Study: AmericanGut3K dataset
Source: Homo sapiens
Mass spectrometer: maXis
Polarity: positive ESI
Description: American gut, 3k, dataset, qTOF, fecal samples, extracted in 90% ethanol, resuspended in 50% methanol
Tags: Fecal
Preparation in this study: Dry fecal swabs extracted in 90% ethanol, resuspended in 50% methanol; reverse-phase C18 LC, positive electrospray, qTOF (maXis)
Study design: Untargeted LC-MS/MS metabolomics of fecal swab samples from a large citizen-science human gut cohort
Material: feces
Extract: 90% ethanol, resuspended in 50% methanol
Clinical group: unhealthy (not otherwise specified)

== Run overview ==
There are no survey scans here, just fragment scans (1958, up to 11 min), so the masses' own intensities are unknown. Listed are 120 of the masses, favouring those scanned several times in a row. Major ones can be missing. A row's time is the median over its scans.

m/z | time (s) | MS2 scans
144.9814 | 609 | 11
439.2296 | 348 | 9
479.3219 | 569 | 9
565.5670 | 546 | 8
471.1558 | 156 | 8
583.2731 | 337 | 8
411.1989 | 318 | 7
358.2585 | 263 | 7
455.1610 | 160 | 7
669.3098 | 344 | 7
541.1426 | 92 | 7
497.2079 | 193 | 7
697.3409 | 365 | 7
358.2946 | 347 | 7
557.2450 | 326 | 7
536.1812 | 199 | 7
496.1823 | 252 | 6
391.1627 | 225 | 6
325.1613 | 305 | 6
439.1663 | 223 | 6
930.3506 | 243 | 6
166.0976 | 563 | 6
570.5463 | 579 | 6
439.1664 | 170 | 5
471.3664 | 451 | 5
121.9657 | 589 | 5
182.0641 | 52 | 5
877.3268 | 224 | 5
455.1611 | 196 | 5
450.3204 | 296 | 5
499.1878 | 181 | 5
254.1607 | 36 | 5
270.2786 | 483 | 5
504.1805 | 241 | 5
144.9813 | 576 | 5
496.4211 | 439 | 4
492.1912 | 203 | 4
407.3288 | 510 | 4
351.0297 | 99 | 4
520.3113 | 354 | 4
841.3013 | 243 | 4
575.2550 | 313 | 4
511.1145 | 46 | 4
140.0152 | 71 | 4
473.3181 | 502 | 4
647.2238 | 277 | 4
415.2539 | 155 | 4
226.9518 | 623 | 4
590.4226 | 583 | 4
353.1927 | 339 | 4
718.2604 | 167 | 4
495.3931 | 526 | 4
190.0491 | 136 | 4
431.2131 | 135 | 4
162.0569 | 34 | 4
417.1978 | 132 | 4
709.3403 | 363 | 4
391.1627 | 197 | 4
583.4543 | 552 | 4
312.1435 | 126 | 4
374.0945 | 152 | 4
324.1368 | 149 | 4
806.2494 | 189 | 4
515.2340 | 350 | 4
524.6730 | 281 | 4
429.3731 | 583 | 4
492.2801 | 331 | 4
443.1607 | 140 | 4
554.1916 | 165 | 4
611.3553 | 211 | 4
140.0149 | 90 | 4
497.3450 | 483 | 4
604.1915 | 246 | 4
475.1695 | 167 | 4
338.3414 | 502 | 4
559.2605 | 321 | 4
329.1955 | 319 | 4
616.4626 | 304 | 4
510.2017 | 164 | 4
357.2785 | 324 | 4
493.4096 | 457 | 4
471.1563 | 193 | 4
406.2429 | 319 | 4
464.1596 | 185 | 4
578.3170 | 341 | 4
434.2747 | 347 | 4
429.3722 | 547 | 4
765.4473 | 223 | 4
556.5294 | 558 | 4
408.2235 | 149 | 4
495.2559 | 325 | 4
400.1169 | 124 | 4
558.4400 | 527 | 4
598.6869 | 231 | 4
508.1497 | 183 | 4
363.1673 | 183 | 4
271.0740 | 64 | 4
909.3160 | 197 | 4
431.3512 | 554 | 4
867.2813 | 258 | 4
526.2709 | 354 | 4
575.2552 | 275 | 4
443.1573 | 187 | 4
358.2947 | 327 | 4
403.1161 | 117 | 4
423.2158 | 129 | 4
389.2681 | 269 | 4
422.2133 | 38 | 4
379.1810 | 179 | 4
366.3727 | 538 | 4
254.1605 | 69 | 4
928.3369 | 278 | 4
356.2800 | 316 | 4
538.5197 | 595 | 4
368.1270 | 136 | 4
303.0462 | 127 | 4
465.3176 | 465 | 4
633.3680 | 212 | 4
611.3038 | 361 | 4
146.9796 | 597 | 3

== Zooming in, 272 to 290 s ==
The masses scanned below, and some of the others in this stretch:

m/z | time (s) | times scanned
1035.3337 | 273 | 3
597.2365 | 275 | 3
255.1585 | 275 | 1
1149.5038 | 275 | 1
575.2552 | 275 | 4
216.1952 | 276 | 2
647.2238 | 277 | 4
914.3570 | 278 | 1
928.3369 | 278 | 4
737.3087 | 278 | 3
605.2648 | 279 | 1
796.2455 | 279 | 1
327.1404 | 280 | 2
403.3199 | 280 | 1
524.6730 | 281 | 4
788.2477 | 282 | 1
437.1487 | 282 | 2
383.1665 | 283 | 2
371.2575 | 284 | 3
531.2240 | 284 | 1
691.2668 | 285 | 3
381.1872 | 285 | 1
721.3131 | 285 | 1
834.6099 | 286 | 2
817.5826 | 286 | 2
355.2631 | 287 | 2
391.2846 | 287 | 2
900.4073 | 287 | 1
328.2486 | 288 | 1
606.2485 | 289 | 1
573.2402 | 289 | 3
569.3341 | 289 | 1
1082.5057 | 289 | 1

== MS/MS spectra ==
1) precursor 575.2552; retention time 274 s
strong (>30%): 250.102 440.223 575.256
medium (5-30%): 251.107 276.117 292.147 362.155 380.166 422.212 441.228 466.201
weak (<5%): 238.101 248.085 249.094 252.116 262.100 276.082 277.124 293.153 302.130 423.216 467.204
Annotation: Assigned ions: 276.117 C19H15FN+, 250.102 C17H13FN+. Tentative: para-Hydroxyatorvastatin (C33H35FN2O6, [M+H]+), c1(C(=O)Nc2ccc(O)cc2)c(-c2ccccc2)c(-c2ccc(F)cc2)n(CCC(O)CC(O)CC(=O)O)c1C(C)C, or a close isomer. The spectrum does not separate it from ortho-Hydroxyatorvastatin (CC(C)c1c(C(=O)Nc2ccccc2O)c(-c2ccccc2)c(-c2ccc(F)cc2)n1CCC(O)CC(O)CC(=O)O).

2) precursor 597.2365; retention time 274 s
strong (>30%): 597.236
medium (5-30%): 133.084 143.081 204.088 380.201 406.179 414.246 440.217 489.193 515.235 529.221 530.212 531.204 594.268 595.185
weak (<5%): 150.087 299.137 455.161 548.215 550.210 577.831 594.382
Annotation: Comes out with scan 1, and the two masses fit one molecule, C33H35FN2O6, as [M+H]+ there and [M+Na]+ here. The ion is then C33H35FN2NaO6+.

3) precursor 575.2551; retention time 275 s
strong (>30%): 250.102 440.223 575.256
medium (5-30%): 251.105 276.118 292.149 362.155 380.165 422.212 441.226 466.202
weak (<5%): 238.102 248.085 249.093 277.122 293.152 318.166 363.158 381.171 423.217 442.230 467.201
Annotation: Fragment formulas: 292.149 C20H19FN+, 276.118 C19H15FN+, 250.102 C17H13FN+. [M+H]+ of C33H35FN2O6. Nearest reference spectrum para-Hydroxyatorvastatin, CC(C)c1c(C(=O)Nc2ccc(O)cc2)c(-c2ccccc2)c(-c2ccc(F)cc2)n1CCC(O)CC(O)CC(=O)O; the fit is partial, so an isomer is as likely. Ambiguous: ortho-Hydroxyatorvastatin (CC(C)c1c(C(=O)Nc2ccccc2O)c(-c2ccccc2)c(-c2ccc(F)cc2)n1CCC(O)CC(O)CC(=O)O) fits too.

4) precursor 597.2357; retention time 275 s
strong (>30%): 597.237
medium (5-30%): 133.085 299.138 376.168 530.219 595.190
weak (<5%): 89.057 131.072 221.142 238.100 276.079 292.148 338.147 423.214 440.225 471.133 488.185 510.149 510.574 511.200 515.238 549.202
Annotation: Appears at about the same time as scan 1, and together they fit one molecule, C33H35FN2O6, as [M+H]+ there and [M+Na]+ here. [M+Na]+ of C33H35FN2O6; a weak lead is para-Hydroxyatorvastatin, CC(C)c1c(C(=O)Nc2ccc(O)cc2)c(-c2ccccc2)c(-c2ccc(F)cc2)n1CCC(O)CC(O)CC(=O)O or something close to it. This ion alone may not settle the call. (p = 0.63)

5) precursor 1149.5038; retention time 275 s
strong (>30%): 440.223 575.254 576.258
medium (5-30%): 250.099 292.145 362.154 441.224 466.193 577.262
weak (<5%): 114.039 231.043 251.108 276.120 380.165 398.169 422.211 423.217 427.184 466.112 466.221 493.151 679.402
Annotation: Comes out with scan 1, and together they fit one molecule, C33H35FN2O6, as [M+H]+ there and [2M+H]+ here. The ion is then C66H71F2N4O12+.

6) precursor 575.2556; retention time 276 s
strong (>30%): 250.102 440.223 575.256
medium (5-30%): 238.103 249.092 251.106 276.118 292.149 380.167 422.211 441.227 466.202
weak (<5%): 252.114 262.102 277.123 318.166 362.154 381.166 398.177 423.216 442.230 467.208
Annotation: Fragment formulas: 292.149 C20H19FN+, 276.118 C19H15FN+, 250.102 C17H13FN+. Level 3: C33H35FN2O6 | [M+H]+ | para-Hydroxyatorvastatin or isomer | CC(C)c1c(C(=O)Nc2ccc(O)cc2)c(-c2ccccc2)c(-c2ccc(F)cc2)n1CCC(O)CC(O)CC(=O)O Could also be ortho-Hydroxyatorvastatin (CC(C)c1c(C(=O)Nc2ccccc2O)c(-c2ccccc2)c(-c2ccc(F)cc2)n1CCC(O)CC(O)CC(=O)O).

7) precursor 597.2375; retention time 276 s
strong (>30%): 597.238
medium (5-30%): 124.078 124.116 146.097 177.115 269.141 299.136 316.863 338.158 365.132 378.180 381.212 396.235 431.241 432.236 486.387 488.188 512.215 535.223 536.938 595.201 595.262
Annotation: Appears at about the same time as scan 1, and together they fit one molecule, C33H35FN2O6, as [M+H]+ there and [M+Na]+ here. The ion is then C33H35FN2NaO6+.

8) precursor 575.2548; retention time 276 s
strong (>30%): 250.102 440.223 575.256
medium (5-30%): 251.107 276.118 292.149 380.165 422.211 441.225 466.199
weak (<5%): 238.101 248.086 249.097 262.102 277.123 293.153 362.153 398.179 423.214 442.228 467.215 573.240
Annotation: Peaks explained: 292.149 C20H19FN+, 276.118 C19H15FN+, 250.102 C17H13FN+. Level 3: C33H35FN2O6 | [M+H]+ | para-Hydroxyatorvastatin or isomer | CC(C)c1c(C(=O)Nc2ccc(O)cc2)c(-c2ccccc2)c(-c2ccc(F)cc2)n1CCC(O)CC(O)CC(=O)O Ambiguous: ortho-Hydroxyatorvastatin (CC(C)c1c(C(=O)Nc2ccccc2O)c(-c2ccccc2)c(-c2ccc(F)cc2)n1CCC(O)CC(O)CC(=O)O) fits too.

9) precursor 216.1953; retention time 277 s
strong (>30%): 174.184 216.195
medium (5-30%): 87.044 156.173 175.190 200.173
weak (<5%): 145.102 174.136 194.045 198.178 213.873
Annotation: Neutral losses: C2H2O to 174.184. Ion formula C12H26NO2+; adduct and structure open. A better scan would help confirm this.

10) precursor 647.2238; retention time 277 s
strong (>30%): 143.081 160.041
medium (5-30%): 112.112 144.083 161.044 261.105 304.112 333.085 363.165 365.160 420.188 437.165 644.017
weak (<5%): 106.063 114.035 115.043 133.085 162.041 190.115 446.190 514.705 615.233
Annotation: By mass alone: 143.081 C6H11N2O2+, 112.112 C7H14N+.

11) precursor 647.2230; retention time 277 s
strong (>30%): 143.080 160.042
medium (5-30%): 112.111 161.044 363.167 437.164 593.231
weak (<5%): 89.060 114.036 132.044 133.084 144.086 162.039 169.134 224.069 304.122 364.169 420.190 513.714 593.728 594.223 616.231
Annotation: By mass alone: 143.080 C6H11N2O2+, 112.111 C7H14N+.

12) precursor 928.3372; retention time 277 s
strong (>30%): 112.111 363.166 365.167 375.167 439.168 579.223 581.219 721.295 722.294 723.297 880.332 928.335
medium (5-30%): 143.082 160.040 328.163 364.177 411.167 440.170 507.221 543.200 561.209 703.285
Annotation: Neutral losses: CH4S to 880.332. By mass alone: 112.111 C7H14N+.

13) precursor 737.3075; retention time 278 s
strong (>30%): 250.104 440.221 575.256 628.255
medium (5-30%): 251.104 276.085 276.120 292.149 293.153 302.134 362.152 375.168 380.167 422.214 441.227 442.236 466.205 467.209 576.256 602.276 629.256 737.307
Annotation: Fragment formulas: 302.134 C21H17FN+, 292.149 C20H19FN+. Likely formula C39H45FN2O11 ([M+H]+, ion C39H46FN2O11+). (p = 0.96)

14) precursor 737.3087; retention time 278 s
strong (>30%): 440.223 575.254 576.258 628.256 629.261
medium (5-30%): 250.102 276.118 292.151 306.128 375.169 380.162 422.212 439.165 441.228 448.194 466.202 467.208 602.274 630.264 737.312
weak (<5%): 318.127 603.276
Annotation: Likely formula C39H45FN2O11 ([M+H]+, ion C39H46FN2O11+). (p = 0.97)

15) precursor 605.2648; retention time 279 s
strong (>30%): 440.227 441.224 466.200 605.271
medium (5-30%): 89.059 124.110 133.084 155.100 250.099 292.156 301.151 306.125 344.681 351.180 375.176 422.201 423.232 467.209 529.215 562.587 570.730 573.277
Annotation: By mass alone: 89.059 C4H9O2+.

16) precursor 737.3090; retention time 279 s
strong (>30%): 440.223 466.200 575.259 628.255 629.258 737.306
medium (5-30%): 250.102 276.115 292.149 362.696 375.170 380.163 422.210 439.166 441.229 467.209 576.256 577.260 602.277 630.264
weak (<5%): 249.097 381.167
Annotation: Fragments: 292.149 C20H19FN+, 250.102 C17H13FN+, 249.097 C10H17O7+. Likely formula C39H45FN2O11 ([M+H]+, ion C39H46FN2O11+). (p = 0.96) Likely class: Pyrroles.

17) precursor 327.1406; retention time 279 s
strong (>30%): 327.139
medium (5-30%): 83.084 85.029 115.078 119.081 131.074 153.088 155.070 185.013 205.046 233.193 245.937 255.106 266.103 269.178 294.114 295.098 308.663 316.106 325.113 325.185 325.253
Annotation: Best ion formula, uncertain: C14H24NaO7+. This ion alone may not settle the call.

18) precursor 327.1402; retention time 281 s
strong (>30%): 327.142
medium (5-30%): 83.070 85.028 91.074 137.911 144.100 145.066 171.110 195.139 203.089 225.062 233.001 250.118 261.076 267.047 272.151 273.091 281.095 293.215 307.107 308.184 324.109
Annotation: Best ion formula, uncertain: C14H24NaO7+. This ion alone may not settle the call.

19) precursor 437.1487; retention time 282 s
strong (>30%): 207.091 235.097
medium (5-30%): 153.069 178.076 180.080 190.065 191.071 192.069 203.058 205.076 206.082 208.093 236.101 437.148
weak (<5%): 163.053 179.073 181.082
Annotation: Fragments: 235.097 C14H11N4+, 207.091 C14H11N2+, 180.080 C13H10N+. Level 2: Losartan carboxylic acid | C22H21ClN6O2 | [M+H]+ | CCCCc1nc(Cl)c(C(=O)O)n1Cc1ccc(-c2ccccc2-c2nn[nH]n2)cc1

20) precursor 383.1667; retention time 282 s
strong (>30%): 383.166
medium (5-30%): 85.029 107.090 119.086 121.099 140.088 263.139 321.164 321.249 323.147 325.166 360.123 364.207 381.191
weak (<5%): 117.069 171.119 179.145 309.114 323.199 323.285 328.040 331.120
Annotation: Best ion formula, uncertain: C17H28NaO8+. A better scan would help confirm this.

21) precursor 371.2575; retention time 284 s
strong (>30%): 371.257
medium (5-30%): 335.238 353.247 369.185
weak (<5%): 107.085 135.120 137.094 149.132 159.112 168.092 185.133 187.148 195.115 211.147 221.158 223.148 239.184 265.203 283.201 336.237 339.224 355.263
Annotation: Assigned ions: 353.247 C24H33O2+, 335.238 C24H31O+, 223.148 C17H19+, 211.147 C16H19+, 187.148 C14H19+, 149.132 C11H17+. Ion formula C24H35O3+; adduct and structure open. (p = 0.96)

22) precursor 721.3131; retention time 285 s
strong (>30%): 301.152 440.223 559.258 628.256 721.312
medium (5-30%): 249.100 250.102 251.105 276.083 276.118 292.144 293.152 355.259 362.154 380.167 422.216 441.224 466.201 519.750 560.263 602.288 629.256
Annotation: Neutral losses: C6H10O5 to 559.258. Fragments: 629.256 C37H38FO8+, 602.288 C36H41FNO6+, 276.118 C19H15FN+, 276.083 C18H11FNO+, 250.102 C17H13FN+. Best ion formula, uncertain: C39H46FN2O10+. (p = 0.62).
Structure candidates for C39H45FN2O10 [M+H]+, most likely first: CC(C)c1c(C(=O)Nc2ccccc2)c(-c2ccccc2)c(-c2ccc(F)cc2)n1CCC(CC(O)CC(=O)O)OC1OC(CO)C(O)C(O)C1O (in silico) (10%) | CC(C)c1c(C(=O)Nc2ccccc2)c(-c2ccccc2)c(-c2ccc(F)cc2)n1CCC(O)CC(O)CC(=O)OC1OC(CO)C(O)C(O)C1O (in silico) (3%) | something else (87%)

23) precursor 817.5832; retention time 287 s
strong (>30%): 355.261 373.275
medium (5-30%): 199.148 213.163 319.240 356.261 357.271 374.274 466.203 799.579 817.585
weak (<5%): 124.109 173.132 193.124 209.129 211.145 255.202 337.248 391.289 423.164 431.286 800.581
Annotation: Assigned ions: 373.275 C24H37O3+, 355.261 C24H35O2+, 319.240 C24H31+, 213.163 C16H21+, 199.148 C15H19+, 173.132 C13H17+. Ion formula C48H81O10+; adduct and structure open. (p = 1.00) Likely class: Steroids and steroid derivatives.

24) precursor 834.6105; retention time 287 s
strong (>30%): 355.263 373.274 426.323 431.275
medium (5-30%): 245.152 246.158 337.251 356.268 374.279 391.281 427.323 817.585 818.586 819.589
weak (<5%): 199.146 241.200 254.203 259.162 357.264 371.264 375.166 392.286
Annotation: Assigned ions: 817.585 C48H81O10+, 431.275 C33H35+, 426.323 C24H44NO5+, 391.281 C24H39O4+, 373.274 C24H37O3+, 355.263 C24H35O2+. Ion formula C48H84NO10+; adduct and structure open. (p = 0.97) Likely class: Steroids and steroid derivatives.

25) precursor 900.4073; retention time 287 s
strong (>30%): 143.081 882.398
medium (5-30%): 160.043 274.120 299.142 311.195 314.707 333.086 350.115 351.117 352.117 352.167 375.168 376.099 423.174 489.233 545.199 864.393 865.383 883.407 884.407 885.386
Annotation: Neutral losses: H2O to 882.398. By mass alone: 143.081 C6H11N2O2+.

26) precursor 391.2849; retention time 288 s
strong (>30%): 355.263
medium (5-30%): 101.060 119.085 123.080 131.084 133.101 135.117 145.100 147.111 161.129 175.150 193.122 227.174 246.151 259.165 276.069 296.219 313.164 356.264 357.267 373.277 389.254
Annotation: Assigned product ions: 355.263 C24H35O2+, 119.085 C9H11+. Ion formula C24H39O4+; adduct and structure open. (p = 1.00) Likely class: Steroids and steroid derivatives.

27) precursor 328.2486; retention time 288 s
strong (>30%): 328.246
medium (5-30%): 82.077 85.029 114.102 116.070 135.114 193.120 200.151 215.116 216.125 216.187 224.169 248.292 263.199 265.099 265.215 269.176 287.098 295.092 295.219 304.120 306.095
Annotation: Neutral losses: C3H9N to 269.176. Best ion formula, uncertain: C18H34NO4+. A better scan would help confirm this.

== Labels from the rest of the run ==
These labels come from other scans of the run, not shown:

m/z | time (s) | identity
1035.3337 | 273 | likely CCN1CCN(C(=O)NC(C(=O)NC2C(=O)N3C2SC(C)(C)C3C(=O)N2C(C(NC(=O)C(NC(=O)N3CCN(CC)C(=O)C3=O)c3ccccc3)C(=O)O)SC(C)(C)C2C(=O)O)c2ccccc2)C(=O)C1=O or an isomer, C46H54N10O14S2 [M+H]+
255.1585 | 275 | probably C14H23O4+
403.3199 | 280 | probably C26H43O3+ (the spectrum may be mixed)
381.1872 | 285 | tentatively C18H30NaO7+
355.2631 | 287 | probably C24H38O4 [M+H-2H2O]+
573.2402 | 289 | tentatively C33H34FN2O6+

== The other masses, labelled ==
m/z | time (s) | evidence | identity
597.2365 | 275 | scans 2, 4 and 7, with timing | probably [M+Na]+ of the molecule that gives 575.2552 (tentatively para-Hydroxyatorvastatin or an isomer)
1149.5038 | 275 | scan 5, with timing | probably [2M+H]+ of the molecule that gives 575.2552 (tentatively para-Hydroxyatorvastatin or an isomer)
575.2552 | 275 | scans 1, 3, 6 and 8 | tentatively para-Hydroxyatorvastatin or an isomer, C33H35FN2O6 [M+H]+
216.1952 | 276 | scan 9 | probably C12H26NO2+
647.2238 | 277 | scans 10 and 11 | unknown
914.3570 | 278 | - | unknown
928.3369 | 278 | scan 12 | unknown
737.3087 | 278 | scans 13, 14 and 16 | probably C39H45FN2O11 [M+H]+
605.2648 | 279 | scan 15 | unknown
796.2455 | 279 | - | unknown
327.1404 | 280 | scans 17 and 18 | tentatively C14H24NaO7+
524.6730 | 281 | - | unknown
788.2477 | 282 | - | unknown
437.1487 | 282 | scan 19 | putatively Losartan carboxylic acid, C22H21ClN6O2 [M+H]+
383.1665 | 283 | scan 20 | tentatively C17H28NaO8+
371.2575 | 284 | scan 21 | C24H35O3+
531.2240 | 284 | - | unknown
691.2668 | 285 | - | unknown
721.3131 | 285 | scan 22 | tentatively C39H46FN2O10+
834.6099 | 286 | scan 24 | C48H84NO10+
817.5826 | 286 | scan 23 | C48H81O10+
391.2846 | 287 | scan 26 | C24H39O4+
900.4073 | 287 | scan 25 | unknown
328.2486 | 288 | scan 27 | tentatively C18H34NO4+
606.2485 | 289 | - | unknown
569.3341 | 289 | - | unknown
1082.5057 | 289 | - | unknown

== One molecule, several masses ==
- At 275 s, 3 masses probably come from one molecule, tentatively para-Hydroxyatorvastatin or an isomer (C33H35FN2O6): 575.2552 [M+H]+, 597.2365 [M+Na]+ and 1149.5038 [2M+H]+.